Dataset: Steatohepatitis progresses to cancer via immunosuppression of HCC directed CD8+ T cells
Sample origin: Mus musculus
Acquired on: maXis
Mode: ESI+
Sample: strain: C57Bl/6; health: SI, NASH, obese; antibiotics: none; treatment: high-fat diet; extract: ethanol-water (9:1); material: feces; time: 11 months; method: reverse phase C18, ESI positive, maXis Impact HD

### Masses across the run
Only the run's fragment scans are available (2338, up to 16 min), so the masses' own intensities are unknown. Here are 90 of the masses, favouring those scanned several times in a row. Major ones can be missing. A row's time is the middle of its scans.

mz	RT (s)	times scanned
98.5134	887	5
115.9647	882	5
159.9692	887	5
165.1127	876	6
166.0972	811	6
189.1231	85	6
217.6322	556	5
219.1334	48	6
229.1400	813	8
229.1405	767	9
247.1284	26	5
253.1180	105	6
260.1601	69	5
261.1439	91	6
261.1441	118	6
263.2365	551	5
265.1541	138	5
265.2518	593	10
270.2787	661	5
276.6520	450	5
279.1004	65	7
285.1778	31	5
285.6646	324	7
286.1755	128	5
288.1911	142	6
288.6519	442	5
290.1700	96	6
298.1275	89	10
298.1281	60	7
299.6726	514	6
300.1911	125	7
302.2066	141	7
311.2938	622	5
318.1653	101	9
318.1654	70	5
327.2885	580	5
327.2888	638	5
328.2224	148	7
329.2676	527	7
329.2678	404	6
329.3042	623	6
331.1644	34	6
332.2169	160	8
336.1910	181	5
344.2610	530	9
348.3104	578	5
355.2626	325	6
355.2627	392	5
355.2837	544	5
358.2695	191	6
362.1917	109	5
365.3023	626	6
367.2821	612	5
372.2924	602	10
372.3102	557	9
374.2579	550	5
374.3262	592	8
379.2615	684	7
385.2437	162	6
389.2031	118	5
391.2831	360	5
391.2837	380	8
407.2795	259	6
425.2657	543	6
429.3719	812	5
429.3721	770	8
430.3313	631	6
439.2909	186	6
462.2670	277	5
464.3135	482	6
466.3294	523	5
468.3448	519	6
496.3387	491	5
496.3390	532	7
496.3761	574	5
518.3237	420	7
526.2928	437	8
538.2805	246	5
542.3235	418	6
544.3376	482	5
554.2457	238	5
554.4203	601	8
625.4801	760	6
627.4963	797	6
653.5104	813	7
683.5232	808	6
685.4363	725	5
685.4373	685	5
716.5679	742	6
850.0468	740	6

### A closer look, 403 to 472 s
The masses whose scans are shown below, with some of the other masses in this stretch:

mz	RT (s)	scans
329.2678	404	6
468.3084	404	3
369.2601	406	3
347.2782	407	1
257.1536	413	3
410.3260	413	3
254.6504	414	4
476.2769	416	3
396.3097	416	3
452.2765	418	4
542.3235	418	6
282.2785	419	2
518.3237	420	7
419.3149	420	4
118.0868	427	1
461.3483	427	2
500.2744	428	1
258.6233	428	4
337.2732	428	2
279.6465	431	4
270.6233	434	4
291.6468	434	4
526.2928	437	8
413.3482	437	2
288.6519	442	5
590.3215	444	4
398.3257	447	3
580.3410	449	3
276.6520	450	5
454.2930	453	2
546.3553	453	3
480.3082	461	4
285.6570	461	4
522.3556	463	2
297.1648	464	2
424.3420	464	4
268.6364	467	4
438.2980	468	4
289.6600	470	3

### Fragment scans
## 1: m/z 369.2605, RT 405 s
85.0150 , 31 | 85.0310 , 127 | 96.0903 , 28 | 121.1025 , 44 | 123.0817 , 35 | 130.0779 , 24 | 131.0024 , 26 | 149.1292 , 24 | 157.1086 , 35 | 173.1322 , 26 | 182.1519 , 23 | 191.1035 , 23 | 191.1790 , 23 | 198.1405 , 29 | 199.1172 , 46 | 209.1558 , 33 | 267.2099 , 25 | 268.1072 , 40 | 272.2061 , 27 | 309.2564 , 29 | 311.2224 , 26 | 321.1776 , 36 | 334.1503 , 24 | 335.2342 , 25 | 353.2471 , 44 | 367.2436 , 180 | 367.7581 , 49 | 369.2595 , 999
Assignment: Ion formula C19H38NaO5+; adduct and structure open. Another ion of the same compound would help confirm this.

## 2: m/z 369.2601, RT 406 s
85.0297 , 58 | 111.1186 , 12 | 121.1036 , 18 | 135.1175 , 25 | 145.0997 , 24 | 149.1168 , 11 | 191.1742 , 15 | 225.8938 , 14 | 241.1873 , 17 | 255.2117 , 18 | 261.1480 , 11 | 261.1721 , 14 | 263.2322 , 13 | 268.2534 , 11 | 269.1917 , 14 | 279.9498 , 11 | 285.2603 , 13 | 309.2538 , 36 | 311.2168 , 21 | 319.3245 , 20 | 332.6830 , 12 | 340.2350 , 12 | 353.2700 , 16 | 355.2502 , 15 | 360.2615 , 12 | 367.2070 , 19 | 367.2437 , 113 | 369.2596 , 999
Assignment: Ion formula C19H38NaO5+; adduct and structure open. Another ion of the same compound would help confirm this.

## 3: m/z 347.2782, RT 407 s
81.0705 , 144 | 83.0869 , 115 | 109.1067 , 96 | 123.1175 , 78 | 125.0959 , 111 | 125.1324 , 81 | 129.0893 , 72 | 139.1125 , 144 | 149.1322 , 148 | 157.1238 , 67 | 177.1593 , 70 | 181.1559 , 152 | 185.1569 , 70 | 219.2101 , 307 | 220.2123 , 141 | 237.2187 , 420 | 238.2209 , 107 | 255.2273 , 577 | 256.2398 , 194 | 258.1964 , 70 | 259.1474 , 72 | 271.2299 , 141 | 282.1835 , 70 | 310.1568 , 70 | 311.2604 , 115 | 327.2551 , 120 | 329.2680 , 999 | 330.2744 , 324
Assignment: Ion formula C19H39O5+; adduct and structure open.

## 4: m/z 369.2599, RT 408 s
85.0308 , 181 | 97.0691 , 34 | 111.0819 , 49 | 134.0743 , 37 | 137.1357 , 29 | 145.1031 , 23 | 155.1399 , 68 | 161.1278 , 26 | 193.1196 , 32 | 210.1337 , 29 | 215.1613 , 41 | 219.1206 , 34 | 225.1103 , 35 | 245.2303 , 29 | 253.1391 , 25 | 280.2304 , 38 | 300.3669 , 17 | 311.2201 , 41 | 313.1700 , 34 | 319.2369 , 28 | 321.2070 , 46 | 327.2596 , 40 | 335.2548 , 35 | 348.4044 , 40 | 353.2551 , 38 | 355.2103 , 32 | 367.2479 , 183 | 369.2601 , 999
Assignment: Ion formula C19H38NaO5+; adduct and structure open. Another ion of the same compound would help confirm this.

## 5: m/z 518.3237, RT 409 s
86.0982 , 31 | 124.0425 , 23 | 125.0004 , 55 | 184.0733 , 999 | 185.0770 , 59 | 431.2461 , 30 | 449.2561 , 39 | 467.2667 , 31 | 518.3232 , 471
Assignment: Probably LPC 18:3, C26H48NO7P, as [M+H]+.
Annotated peaks: 125.0004: C2H6O4P+ | 184.0733: C5H15NO4P+ | 518.3232: C26H49NO7P+ precursor

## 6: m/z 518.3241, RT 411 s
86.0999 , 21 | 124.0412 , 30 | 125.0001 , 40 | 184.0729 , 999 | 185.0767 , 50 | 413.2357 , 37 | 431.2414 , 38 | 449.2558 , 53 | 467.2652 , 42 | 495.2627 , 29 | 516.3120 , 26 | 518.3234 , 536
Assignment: A weak lead: LPC 18:3, C26H48NO7P, [M+H]+. A better scan would help confirm this.
Annotated peaks: 184.0729: C5H15NO4P+ | 518.3234: C26H49NO7P+ precursor

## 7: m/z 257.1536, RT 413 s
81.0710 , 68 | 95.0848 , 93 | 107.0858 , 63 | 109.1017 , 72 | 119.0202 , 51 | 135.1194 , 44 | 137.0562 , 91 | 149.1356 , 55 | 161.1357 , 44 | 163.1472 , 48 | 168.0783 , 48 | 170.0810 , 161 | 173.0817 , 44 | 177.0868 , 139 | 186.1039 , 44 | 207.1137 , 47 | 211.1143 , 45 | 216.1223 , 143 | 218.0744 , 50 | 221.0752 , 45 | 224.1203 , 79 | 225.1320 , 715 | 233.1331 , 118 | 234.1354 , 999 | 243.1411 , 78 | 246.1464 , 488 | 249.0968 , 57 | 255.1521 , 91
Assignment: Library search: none. No formula scored well. By mass alone: 109.1017 C8H13+, 107.0858 C8H11+.

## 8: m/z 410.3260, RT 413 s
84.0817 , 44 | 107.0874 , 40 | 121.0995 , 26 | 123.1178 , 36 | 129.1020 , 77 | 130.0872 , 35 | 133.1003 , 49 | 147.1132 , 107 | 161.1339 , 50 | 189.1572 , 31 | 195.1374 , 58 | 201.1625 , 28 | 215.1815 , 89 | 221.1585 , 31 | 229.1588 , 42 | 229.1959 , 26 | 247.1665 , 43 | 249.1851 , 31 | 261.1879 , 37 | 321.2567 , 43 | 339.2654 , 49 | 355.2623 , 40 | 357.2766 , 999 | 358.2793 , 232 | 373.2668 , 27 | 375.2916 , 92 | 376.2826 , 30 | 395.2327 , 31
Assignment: Ion formula C24H44NO4+; adduct and structure open. A better scan would help confirm this.

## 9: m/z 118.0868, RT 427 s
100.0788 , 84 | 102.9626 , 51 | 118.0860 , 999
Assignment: Ion formula probably C5H12NO2+.

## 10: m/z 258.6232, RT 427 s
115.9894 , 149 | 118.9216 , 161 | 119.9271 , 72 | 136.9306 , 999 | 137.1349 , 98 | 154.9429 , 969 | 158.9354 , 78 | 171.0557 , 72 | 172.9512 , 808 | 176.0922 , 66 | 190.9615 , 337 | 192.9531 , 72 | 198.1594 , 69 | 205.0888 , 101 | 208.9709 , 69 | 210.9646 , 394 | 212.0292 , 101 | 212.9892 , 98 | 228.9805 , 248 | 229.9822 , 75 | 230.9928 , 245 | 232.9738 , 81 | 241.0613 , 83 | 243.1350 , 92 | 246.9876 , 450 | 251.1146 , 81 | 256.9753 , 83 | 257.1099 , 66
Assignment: Reads as inorganic or metal-containing ion.

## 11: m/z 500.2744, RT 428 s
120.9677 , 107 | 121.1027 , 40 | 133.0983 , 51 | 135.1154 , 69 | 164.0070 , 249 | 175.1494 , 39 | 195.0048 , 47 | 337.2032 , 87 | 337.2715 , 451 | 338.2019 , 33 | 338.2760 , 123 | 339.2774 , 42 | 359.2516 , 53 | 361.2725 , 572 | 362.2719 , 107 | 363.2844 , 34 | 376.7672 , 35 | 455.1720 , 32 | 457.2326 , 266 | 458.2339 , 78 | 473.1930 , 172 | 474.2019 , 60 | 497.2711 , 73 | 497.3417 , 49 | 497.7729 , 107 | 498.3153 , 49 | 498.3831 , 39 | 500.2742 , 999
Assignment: A weak lead: LPE 18:2, C23H44NO7P, [M+Na]+. A better scan would help confirm this.
Annotated peaks: 120.9677: C2H2O4P+ | 337.2715: C19H38NaO3+ loss of C4H6NO4P | 361.2725: C21H38NaO3+ loss of C2H6NO4P | 457.2326: C21H39NaO7P+ loss of C2H5N | 500.2742: C23H44NNaO7P+ precursor

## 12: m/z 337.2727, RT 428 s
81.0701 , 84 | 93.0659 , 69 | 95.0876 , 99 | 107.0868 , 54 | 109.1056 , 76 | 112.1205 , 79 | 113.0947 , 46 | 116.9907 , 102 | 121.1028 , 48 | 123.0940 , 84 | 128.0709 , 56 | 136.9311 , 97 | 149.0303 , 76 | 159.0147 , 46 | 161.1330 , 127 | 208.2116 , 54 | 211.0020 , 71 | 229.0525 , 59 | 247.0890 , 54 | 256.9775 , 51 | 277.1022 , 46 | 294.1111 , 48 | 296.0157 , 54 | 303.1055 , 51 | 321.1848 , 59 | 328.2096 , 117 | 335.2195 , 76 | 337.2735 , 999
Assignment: Tentatively Pregnanetriol, CC(O)C1(O)CCC2C3CCC4CC(O)CCC4(C)C3CCC21C (C21H36O3, [M+H]+).

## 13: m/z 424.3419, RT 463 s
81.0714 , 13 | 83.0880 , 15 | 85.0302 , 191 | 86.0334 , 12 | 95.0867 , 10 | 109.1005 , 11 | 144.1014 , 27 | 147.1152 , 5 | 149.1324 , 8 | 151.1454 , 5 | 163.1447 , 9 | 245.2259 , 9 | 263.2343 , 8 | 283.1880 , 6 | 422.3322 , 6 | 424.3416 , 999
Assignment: Ion formula C25H46NO4+; adduct and structure open. A better scan would help confirm this.

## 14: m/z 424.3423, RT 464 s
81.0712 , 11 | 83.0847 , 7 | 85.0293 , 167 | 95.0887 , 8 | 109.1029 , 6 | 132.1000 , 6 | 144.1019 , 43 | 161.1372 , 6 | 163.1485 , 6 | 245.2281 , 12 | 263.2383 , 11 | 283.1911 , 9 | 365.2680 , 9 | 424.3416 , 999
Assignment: Ion formula C25H46NO4+; adduct and structure open. Class: Fatty Acyls. A better scan would help confirm this.
Annotated peaks: 83.0847: C6H11+ | 85.0293: C4H5O2+ | 144.1019: C7H14NO2+ | 263.2383: C18H31O+ loss of C7H15NO3 | 283.1911: C16H27O4+ loss of C9H19N | 365.2680: C22H37O4+ loss of C3H9N | 424.3416: C25H46NO4+ precursor

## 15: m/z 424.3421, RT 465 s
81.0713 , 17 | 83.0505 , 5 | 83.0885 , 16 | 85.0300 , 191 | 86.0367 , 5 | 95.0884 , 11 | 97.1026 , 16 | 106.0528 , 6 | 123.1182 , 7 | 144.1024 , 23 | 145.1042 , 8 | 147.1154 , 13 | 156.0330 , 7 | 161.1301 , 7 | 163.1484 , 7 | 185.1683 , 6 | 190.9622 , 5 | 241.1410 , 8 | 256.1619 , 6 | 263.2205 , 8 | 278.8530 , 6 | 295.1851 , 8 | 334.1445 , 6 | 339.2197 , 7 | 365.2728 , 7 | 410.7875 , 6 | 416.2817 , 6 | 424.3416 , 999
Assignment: Ion formula C25H46NO4+; adduct and structure open. A better scan would help confirm this.

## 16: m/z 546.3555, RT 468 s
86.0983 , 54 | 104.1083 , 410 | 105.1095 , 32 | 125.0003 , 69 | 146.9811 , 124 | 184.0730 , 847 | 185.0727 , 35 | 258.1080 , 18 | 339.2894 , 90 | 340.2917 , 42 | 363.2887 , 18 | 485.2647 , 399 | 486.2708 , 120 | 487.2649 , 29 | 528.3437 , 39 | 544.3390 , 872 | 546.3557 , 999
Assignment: Ion formula C28H53NO7P+; adduct and structure open. A better scan would help confirm this.

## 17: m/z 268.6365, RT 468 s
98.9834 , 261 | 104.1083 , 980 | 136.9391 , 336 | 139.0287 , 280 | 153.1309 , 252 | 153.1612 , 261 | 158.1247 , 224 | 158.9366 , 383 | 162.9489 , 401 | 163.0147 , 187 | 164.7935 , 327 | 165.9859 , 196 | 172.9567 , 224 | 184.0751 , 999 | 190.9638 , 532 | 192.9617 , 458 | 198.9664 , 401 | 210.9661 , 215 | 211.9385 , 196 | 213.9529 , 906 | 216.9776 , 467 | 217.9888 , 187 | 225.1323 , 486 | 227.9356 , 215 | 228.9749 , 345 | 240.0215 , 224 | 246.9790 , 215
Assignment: Reads as inorganic or metal-containing ion.

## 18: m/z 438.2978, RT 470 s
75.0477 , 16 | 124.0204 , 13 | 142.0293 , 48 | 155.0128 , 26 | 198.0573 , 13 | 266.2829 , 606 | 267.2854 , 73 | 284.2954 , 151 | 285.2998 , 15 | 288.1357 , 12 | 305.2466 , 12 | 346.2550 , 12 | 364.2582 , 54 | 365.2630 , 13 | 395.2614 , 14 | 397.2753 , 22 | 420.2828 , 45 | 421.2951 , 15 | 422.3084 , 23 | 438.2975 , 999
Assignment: Ion formula C21H45NO6P+; adduct and structure open. A better scan would help confirm this.

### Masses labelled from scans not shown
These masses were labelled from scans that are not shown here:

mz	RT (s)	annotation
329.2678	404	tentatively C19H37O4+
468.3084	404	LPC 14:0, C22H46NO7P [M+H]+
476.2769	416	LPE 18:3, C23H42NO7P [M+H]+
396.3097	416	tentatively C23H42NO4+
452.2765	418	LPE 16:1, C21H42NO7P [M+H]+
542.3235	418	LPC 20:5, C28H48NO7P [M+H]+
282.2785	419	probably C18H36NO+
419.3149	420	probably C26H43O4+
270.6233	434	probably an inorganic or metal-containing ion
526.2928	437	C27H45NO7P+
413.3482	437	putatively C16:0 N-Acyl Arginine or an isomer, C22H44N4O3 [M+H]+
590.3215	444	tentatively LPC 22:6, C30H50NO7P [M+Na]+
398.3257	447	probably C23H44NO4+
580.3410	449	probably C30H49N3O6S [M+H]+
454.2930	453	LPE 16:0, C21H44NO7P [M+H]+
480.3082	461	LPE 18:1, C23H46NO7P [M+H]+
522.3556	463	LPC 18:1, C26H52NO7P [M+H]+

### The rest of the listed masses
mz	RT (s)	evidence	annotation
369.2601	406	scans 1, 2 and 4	probably C19H38NaO5+
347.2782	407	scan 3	probably C19H39O5+
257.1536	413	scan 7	unlabelled
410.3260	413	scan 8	probably C24H44NO4+
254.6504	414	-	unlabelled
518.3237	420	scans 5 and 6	likely LPC 18:3, C26H48NO7P [M+H]+
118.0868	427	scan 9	tentatively C5H12NO2+
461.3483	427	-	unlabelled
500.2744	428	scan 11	tentatively LPE 18:2, C23H44NO7P [M+Na]+
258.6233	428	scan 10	probably an inorganic or metal-containing ion
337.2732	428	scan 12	tentatively Pregnanetriol, C21H36O3 [M+H]+
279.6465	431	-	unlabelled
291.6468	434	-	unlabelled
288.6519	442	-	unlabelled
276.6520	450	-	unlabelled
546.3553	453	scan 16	probably C28H53NO7P+
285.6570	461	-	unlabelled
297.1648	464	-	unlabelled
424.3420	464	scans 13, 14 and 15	probably C25H46NO4+
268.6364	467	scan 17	probably an inorganic or metal-containing ion
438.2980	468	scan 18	probably C21H45NO6P+
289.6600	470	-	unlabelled